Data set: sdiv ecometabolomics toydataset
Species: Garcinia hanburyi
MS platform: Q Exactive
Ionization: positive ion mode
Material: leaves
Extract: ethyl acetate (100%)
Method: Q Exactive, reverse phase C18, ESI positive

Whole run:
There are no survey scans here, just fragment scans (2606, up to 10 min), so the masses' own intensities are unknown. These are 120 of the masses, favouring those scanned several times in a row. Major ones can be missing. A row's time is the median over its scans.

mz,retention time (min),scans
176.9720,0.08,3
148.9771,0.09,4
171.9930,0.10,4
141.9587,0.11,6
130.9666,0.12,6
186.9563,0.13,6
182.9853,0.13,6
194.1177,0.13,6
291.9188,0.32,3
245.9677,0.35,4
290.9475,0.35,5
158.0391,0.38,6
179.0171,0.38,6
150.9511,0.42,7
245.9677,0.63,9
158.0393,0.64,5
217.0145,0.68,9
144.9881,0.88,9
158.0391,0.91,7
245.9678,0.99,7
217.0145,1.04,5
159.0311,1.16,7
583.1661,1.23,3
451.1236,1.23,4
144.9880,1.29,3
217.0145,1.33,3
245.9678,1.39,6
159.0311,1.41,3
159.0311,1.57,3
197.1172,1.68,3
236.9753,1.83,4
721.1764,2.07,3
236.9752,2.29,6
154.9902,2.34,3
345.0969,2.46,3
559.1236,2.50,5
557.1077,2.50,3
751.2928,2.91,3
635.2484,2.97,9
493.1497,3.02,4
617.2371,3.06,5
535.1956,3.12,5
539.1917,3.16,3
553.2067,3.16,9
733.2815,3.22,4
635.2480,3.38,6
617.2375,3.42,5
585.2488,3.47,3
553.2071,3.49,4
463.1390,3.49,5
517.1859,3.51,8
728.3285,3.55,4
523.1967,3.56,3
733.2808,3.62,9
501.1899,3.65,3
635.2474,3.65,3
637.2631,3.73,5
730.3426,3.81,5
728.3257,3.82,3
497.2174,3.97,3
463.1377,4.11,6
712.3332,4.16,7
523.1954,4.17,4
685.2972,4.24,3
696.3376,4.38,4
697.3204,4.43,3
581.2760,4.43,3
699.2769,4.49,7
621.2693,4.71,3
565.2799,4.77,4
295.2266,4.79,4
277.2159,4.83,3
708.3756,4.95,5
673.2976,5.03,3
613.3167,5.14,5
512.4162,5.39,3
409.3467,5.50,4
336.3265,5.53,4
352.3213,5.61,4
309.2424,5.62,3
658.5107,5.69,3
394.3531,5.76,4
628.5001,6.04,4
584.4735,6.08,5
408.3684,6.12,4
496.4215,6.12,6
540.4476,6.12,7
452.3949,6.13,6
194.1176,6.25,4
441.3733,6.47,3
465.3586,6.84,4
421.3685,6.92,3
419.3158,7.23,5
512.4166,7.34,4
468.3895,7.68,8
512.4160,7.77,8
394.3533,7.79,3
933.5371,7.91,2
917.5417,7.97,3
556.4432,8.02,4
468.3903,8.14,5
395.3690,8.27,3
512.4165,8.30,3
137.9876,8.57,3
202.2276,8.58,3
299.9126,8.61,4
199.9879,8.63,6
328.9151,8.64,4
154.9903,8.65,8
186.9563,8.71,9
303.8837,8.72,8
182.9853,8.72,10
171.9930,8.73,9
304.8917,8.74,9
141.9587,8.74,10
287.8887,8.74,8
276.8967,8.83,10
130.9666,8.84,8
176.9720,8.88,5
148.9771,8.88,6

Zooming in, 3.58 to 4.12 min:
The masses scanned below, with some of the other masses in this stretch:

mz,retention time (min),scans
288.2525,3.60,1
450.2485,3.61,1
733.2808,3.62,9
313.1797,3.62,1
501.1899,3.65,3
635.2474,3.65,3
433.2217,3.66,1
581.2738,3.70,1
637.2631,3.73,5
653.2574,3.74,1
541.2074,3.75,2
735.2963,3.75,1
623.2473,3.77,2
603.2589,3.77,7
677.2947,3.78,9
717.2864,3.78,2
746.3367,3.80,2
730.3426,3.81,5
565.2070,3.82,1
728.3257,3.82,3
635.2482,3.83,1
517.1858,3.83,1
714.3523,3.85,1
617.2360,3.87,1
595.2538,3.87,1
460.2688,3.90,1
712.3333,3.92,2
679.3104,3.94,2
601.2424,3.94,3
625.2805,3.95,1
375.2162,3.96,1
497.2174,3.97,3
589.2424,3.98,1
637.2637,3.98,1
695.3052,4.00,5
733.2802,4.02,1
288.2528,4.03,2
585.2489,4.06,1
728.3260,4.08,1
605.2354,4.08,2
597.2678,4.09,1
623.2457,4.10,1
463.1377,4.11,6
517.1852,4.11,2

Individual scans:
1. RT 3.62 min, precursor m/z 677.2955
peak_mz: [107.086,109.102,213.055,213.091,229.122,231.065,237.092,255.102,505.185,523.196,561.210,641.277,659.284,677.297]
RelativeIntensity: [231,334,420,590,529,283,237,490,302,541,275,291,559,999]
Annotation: Likely formula C38H44O11 ([M+H]+, ion C38H45O11+).
Peak formulas, by exact mass: m/z 677.297 C38H45O11+ precursor; m/z 659.284 C38H43O10+; m/z 641.277 C38H41O9+; m/z 561.210 C32H33O9+; m/z 523.196 C29H31O9+; m/z 505.185 C29H29O8+; m/z 255.102 C16H15O3+; m/z 237.092 C16H13O2+; m/z 231.065 C13H11O4+; m/z 229.122 C15H17O2+; m/z 213.091 C14H13O2+; m/z 213.055 C13H9O3+; m/z 109.102 C8H13+; m/z 107.086 C8H11+

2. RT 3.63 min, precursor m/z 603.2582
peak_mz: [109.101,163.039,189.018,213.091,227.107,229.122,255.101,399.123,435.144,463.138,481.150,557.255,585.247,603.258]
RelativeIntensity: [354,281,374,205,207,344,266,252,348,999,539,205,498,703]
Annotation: Tentative composition C33H40NaO9+. This ion alone may not settle the call.
Peak formulas, by exact mass: m/z 603.258 C33H40NaO9+ precursor; m/z 585.247 C33H38NaO8+; m/z 557.255 C32H38NaO7+; m/z 399.123 C23H20NaO5+; m/z 255.101 C16H15O3+; m/z 227.107 C15H15O2+; m/z 213.091 C14H13O2+; m/z 163.039 C9H7O3+; m/z 109.101 C8H13+

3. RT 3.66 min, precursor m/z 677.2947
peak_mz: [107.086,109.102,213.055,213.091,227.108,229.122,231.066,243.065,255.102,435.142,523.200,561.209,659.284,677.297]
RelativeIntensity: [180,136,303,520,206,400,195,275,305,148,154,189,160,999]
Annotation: Likely formula C38H44O11 ([M+H]+, ion C38H45O11+).
Peak formulas, by exact mass: m/z 677.297 C38H45O11+ precursor; m/z 659.284 C38H43O10+; m/z 523.200 C29H31O9+; m/z 255.102 C16H15O3+; m/z 243.065 C14H11O4+; m/z 231.066 C13H11O4+; m/z 229.122 C15H17O2+; m/z 227.108 C15H15O2+; m/z 213.091 C14H13O2+; m/z 213.055 C13H9O3+; m/z 109.102 C8H13+; m/z 107.086 C8H11+

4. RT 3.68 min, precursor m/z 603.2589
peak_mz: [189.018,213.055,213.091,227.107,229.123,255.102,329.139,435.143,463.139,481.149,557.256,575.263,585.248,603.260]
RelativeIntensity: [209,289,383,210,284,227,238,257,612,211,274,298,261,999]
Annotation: Tentative composition C35H39O9+.
Peak formulas, by exact mass: m/z 603.260 C35H39O9+ precursor; m/z 585.248 C35H37O8+; m/z 575.263 C34H39O8+; m/z 557.256 C34H37O7+; m/z 481.149 C26H25O9+; m/z 463.139 C26H23O8+; m/z 435.143 C25H23O7+; m/z 329.139 C19H21O5+; m/z 255.102 C16H15O3+; m/z 229.123 C15H17O2+; m/z 227.107 C15H15O2+; m/z 213.091 C14H13O2+; m/z 213.055 C13H9O3+

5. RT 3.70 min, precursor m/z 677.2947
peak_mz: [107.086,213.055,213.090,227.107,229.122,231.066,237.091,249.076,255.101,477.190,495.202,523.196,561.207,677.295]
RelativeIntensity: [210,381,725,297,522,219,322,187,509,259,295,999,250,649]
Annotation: Likely formula C38H44O11 ([M+H]+, ion C38H45O11+).
Peak formulas, by exact mass: m/z 677.295 C38H45O11+ precursor; m/z 523.196 C29H31O9+; m/z 495.202 C28H31O8+; m/z 477.190 C28H29O7+; m/z 255.101 C16H15O3+; m/z 249.076 C13H13O5+; m/z 237.091 C16H13O2+; m/z 231.066 C13H11O4+; m/z 229.122 C15H17O2+; m/z 227.107 C15H15O2+; m/z 213.090 C14H13O2+; m/z 213.055 C13H9O3+; m/z 107.086 C8H11+

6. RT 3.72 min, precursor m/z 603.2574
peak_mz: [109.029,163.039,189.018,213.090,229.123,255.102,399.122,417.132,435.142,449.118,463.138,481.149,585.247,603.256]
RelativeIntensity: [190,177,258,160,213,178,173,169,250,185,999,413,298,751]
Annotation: The ion is C33H40NaO9+. This ion alone may not settle the call.
Peak formulas, by exact mass: m/z 603.256 C33H40NaO9+ precursor; m/z 585.247 C33H38NaO8+; m/z 435.142 C23H24NaO7+; m/z 417.132 C23H22NaO6+; m/z 399.122 C23H20NaO5+; m/z 255.102 C16H15O3+; m/z 229.123 C15H17O2+; m/z 213.090 C12H14NaO2+; m/z 163.039 C9H7O3+; m/z 109.029 C6H5O2+

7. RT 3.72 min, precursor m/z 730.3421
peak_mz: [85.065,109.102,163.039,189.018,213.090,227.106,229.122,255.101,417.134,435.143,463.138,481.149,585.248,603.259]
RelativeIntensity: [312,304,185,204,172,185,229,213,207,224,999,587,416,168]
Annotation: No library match. No confident formula. By mass alone: 109.102 C8H13+, 85.065 C5H9O+.

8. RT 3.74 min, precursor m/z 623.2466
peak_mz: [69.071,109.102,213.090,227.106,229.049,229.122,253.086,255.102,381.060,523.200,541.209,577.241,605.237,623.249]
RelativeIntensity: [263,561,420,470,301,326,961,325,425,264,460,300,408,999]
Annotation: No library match. Candidate ion formulas, none certain: C29H39N2O13+, score 0.44; C32H40NaO11+, score 0.32. Mass differences fit H2O to 605.237, CH2O2 to 577.241. By mass alone: 109.102 C8H13+, 69.071 C5H9+.

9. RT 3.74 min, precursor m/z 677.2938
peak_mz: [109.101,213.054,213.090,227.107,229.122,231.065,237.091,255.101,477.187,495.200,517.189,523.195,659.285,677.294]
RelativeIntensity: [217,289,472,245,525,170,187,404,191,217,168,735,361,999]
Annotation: Likely formula C38H44O11 ([M+H]+, ion C38H45O11+).
Peak formulas, by exact mass: m/z 677.294 C38H45O11+ precursor; m/z 659.285 C38H43O10+; m/z 523.195 C29H31O9+; m/z 517.189 C30H29O8+; m/z 495.200 C28H31O8+; m/z 255.101 C16H15O3+; m/z 237.091 C16H13O2+; m/z 231.065 C13H11O4+; m/z 229.122 C15H17O2+; m/z 227.107 C15H15O2+; m/z 213.054 C13H9O3+; m/z 109.101 C8H13+

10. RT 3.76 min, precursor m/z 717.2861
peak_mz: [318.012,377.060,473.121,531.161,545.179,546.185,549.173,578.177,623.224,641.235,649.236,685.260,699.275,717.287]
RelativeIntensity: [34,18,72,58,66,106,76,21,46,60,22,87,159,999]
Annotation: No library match. Candidate ion formulas, none certain: C35H45N2O14+, score 0.36. Mass differences fit H2O to 699.275, CH4O to 685.260.

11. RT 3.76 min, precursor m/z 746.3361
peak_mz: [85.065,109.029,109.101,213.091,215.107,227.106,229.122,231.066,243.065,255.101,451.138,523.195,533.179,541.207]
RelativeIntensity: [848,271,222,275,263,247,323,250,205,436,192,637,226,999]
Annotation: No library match. No confident formula. By mass alone: 109.101 C8H13+, 109.029 C6H5O2+, 85.065 C5H9O+.

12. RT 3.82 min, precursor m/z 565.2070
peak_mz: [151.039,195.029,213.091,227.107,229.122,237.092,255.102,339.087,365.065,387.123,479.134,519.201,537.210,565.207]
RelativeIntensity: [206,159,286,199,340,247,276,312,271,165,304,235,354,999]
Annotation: Tentative composition C31H33O10+.
Peak formulas, by exact mass: m/z 565.207 C31H33O10+ precursor; m/z 537.210 C30H33O9+; m/z 519.201 C30H31O8+; m/z 479.134 C26H23O9+; m/z 387.123 C24H19O5+; m/z 365.065 C20H13O7+; m/z 339.087 C19H15O6+; m/z 255.102 C16H15O3+; m/z 237.092 C16H13O2+; m/z 229.122 C15H17O2+; m/z 227.107 C15H15O2+; m/z 213.091 C14H13O2+; m/z 195.029 C9H7O5+; m/z 151.039 C8H7O3+

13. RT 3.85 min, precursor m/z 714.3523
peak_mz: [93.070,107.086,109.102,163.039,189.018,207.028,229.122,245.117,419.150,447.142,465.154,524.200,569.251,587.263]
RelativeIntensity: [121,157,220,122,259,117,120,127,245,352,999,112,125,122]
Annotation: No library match. No confident formula. By mass alone: 109.102 C8H13+, 107.086 C8H11+, 93.070 C7H9+.

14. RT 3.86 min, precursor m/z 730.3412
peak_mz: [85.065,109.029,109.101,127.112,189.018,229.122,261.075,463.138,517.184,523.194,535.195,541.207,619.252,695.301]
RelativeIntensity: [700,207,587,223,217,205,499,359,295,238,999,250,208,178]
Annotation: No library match. No confident formula. By mass alone: 109.101 C8H13+, 85.065 C5H9O+.

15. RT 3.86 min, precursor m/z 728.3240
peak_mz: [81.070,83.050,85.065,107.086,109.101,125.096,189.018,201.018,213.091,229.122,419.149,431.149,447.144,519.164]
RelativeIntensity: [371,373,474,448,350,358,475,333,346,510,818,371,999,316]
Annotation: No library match. Candidate ion formulas, none certain: C45H46NO8+, score 0.17. By mass alone: 109.101 C8H13+, 107.086 C8H11+, 85.065 C5H9O+, 83.050 C5H7O+, 81.070 C6H9+.

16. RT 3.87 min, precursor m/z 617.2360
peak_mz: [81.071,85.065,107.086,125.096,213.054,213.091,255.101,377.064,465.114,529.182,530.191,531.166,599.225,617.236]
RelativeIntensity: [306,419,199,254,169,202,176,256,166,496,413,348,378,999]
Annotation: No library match. Candidate ion formulas, none certain: C33H38NaO10+, score 0.37; C30H37N2O12+, score 0.24. Mass differences fit H2O to 599.225. By mass alone: 107.086 C8H11+, 85.065 C5H9O+, 81.071 C6H9+.

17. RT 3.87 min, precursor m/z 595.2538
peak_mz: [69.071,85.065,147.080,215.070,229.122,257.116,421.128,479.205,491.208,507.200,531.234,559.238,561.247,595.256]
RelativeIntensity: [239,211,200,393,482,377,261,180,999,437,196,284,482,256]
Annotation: Tentative composition C33H39O10+.
Peak formulas, by exact mass: m/z 595.256 C33H39O10+ precursor; m/z 507.200 C29H31O8+; m/z 491.208 C29H31O7+; m/z 479.205 C28H31O7+; m/z 421.128 C24H21O7+; m/z 229.122 C15H17O2+; m/z 215.070 C13H11O3+; m/z 147.080 C10H11O+; m/z 85.065 C5H9O+; m/z 69.071 C5H9+

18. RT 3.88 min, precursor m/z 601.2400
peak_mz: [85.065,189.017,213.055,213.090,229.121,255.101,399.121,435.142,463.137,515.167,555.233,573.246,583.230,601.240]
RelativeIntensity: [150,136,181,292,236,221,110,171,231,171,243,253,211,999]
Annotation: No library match. No confident formula. Mass differences fit H2O to 583.230, CO to 573.246. By mass alone: 85.065 C5H9O+.

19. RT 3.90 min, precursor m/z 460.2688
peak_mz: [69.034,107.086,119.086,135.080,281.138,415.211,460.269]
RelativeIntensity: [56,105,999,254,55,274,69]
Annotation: Tentative composition C26H38NO6+. A better scan would help confirm this.
Peak formulas, by exact mass: m/z 460.269 C26H38NO6+ precursor; m/z 415.211 C24H31O6+; m/z 281.138 C15H21O5+; m/z 135.080 C9H11O+; m/z 119.086 C9H11+; m/z 107.086 C8H11+; m/z 69.034 C4H5O+

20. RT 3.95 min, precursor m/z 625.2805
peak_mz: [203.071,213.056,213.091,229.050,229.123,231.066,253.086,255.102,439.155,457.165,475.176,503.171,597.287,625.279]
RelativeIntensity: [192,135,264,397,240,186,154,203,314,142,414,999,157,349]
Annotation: Tentative composition C38H41O8+.
Possible structures for C38H40O8 [M+H]+ (probability): gaudichaudiic acid G, C=CC(C)(C)c1c2c(c(O)c3c1OC(C)(C)c1ccc(C)cc1-3)C(=O)C1=CC3CC4C(C)(C)OC(CC=C(C)C(=O)O)(C3=O)C14O2, p=0.20; C=CC(C)(C)c1cc2cc3c(cc2oc1=O)OC(C)(C)C(O)C3Oc1c2c(c(C(C)(C)C=C)c3oc(=O)ccc13)OC(C)(C)C=C2, p=0.03; not listed, p=0.77
Peak formulas, by exact mass: m/z 625.279 C38H41O8+ precursor; m/z 597.287 C37H41O7+; m/z 503.171 C29H27O8+; m/z 475.176 C28H27O7+; m/z 457.165 C28H25O6+; m/z 439.155 C28H23O5+; m/z 255.102 C16H15O3+; m/z 253.086 C16H13O3+; m/z 231.066 C13H11O4+; m/z 229.123 C15H17O2+; m/z 229.050 C13H9O4+; m/z 213.091 C14H13O2+; m/z 213.056 C13H9O3+; m/z 203.071 C12H11O3+

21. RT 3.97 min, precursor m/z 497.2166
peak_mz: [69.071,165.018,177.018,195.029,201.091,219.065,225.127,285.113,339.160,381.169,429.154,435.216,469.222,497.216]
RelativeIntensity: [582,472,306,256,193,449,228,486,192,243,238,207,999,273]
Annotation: Likely formula C28H32O8 ([M+H]+, ion C28H33O8+). Likely class: Benzopyrans.
Peak formulas, by exact mass: m/z 497.216 C28H33O8+ precursor; m/z 469.222 C27H33O7+; m/z 435.216 C27H31O5+; m/z 429.154 C23H25O8+; m/z 381.169 C23H25O5+; m/z 339.160 C21H23O4+; m/z 285.113 C17H17O4+; m/z 225.127 C16H17O+; m/z 219.065 C12H11O4+; m/z 201.091 C13H13O2+; m/z 195.029 C9H7O5+; m/z 177.018 C9H5O4+; m/z 165.018 C8H5O4+; m/z 69.071 C5H9+

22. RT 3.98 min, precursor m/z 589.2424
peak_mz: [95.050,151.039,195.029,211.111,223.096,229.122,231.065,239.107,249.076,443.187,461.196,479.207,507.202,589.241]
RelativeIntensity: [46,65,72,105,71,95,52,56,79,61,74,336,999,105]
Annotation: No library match. Candidate ion formulas, none certain: C34H37O9+, score 0.45.

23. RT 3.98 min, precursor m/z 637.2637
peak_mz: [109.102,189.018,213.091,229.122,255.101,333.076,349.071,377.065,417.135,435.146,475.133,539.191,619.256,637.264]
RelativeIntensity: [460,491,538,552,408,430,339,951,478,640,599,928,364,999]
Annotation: Tentative composition C33H42NaO11+. This ion alone may not settle the call.
Peak formulas, by exact mass: m/z 637.264 C33H42NaO11+ precursor; m/z 619.256 C33H40NaO10+; m/z 435.146 C25H23O7+; m/z 377.065 C19H14NaO7+; m/z 255.101 C16H15O3+; m/z 229.122 C15H17O2+; m/z 213.091 C14H13O2+; m/z 109.102 C8H13+

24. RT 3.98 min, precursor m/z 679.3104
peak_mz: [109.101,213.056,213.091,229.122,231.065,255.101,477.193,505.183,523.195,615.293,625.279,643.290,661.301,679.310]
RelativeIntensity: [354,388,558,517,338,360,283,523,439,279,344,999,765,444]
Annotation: Likely formula C38H46O11 ([M+H]+, ion C38H47O11+). Likely class: Benzopyrans.
Possible structures for C38H46O11 [M+H]+ (probability): CC(=CCC12OC(C)(C)C3CC(C=C4C(=O)c5c(O)c6c(c(CC(O)C(C)(C)O)c5OC431)OC(C)(CC=CC(C)(C)O)C=C6)C2=O)OC=O, p=0.19; not listed, p=0.81
Peak formulas, by exact mass: m/z 679.310 C38H47O11+ precursor; m/z 661.301 C38H45O10+; m/z 643.290 C38H43O9+; m/z 625.279 C38H41O8+; m/z 523.195 C29H31O9+; m/z 477.193 C28H29O7+; m/z 255.101 C16H15O3+; m/z 231.065 C13H11O4+; m/z 229.122 C15H17O2+; m/z 213.091 C14H13O2+; m/z 213.056 C13H9O3+; m/z 109.101 C8H13+

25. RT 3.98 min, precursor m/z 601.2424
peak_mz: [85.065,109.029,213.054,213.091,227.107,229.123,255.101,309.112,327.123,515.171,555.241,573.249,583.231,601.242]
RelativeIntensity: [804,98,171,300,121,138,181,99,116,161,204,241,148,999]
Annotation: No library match. Candidate ion formulas, none certain: C35H37O9+, score 0.73. The first would be C35H36O9 as [M+H]+. Under C35H37O9+: peaks explained: 583.231 C35H35O8+, 573.249 C34H37O8+, 555.241 C34H35O7+, 515.171 C30H27O8+, 327.123 C19H19O5+, 309.112 C19H17O4+, 255.101 C16H15O3+, 229.123 C15H17O2+, 227.107 C15H15O2+, 213.091 C14H13O2+, 213.054 C13H9O3+, 109.029 C6H5O2+, 85.065 C5H9O+. Mass differences fit H2O to 583.231, CO to 573.249.

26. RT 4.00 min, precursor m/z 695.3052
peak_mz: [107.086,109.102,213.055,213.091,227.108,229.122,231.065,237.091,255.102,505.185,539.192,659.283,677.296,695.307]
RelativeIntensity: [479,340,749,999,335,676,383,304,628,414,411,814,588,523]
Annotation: Tentative composition C38H47O12+. This ion alone may not settle the call.
Peak formulas, by exact mass: m/z 695.307 C38H47O12+ precursor; m/z 677.296 C38H45O11+; m/z 659.283 C38H43O10+; m/z 539.192 C29H31O10+; m/z 505.185 C29H29O8+; m/z 255.102 C16H15O3+; m/z 237.091 C16H13O2+; m/z 231.065 C13H11O4+; m/z 229.122 C15H17O2+; m/z 227.108 C15H15O2+; m/z 213.091 C14H13O2+; m/z 213.055 C13H9O3+; m/z 109.102 C8H13+; m/z 107.086 C8H11+

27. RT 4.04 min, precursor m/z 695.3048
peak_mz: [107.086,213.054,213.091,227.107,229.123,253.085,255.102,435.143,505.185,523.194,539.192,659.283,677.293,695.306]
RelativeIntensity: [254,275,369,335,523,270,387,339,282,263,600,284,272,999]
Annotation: Tentative composition C36H48NaO12+.
Peak formulas, by exact mass: m/z 695.306 C36H48NaO12+ precursor; m/z 677.293 C36H46NaO11+; m/z 523.194 C27H32NaO9+; m/z 505.185 C27H30NaO8+; m/z 255.102 C16H15O3+; m/z 229.123 C15H17O2+; m/z 227.107 C15H15O2+; m/z 213.091 C14H13O2+; m/z 213.054 C13H9O3+; m/z 107.086 C8H11+

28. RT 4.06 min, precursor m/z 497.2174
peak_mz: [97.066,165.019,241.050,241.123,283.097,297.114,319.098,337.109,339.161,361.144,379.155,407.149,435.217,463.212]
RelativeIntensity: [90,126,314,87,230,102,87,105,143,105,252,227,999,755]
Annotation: Tentative composition C28H33O8+.
Peak formulas, by exact mass: m/z 435.217 C27H31O5+; m/z 407.149 C24H23O6+; m/z 379.155 C23H23O5+; m/z 361.144 C23H21O4+; m/z 339.161 C21H23O4+; m/z 337.109 C20H17O5+; m/z 319.098 C20H15O4+; m/z 297.114 C18H17O4+; m/z 283.097 C17H15O4+; m/z 241.123 C16H17O2+; m/z 241.050 C14H9O4+; m/z 165.019 C8H5O4+; m/z 97.066 C6H9O+

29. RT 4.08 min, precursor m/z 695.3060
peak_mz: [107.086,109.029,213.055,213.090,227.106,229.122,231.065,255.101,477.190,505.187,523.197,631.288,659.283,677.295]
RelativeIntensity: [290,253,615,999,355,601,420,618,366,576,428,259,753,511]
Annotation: Tentative composition C38H47O12+. This ion alone may not settle the call.
Peak formulas, by exact mass: m/z 677.295 C38H45O11+; m/z 523.197 C29H31O9+; m/z 505.187 C29H29O8+; m/z 477.190 C28H29O7+; m/z 255.101 C16H15O3+; m/z 231.065 C13H11O4+; m/z 229.122 C15H17O2+; m/z 227.106 C15H15O2+; m/z 213.090 C14H13O2+; m/z 213.055 C13H9O3+; m/z 109.029 C6H5O2+; m/z 107.086 C8H11+

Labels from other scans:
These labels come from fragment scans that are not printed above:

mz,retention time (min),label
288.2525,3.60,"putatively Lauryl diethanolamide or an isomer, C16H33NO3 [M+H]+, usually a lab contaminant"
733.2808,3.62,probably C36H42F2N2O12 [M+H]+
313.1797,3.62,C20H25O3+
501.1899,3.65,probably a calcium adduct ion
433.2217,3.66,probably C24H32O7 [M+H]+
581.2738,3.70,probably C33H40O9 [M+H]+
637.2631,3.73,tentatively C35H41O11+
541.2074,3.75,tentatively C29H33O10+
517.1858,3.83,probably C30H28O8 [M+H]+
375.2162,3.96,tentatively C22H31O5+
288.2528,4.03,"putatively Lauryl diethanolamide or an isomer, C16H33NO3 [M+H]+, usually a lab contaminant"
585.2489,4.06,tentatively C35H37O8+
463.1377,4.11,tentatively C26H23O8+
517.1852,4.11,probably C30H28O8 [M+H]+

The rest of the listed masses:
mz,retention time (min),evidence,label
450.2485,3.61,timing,probably [M+NH4]+ of the molecule that gives 433.2217 (C24H32O7)
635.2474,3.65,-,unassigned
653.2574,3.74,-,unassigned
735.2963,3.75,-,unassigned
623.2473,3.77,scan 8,unassigned
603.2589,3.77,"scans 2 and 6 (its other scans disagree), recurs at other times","tentatively C33H40NaO9+ (perhaps background, or a peak's tail)"
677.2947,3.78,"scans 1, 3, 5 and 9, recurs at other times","probably C38H44O11 [M+H]+ (perhaps background, or a peak's tail)"
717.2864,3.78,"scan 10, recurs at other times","unassigned (perhaps background, or a peak's tail)"
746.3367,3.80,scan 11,unassigned
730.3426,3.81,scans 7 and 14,unassigned
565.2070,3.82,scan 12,tentatively C31H33O10+
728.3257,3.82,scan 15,unassigned
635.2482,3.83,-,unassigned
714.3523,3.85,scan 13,unassigned
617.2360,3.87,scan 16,unassigned
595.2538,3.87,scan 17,tentatively C33H39O10+
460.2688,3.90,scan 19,tentatively C26H38NO6+
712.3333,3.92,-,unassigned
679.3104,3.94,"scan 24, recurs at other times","probably C38H46O11 [M+H]+ (perhaps background, or a peak's tail)"
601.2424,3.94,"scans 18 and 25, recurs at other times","unassigned (perhaps background, or a peak's tail)"
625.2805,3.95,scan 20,tentatively C38H41O8+
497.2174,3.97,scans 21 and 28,probably C28H32O8 [M+H]+
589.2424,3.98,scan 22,unassigned
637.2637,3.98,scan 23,tentatively C33H42NaO11+
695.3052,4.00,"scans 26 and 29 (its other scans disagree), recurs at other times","tentatively C38H47O12+ (perhaps background, or a peak's tail)"
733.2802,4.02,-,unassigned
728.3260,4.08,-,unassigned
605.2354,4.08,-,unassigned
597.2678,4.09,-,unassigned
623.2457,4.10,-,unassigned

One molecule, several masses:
- At 3.66 min, 2 masses probably come from one molecule, C24H32O7: 433.2217 [M+H]+ and 450.2485 [M+NH4]+.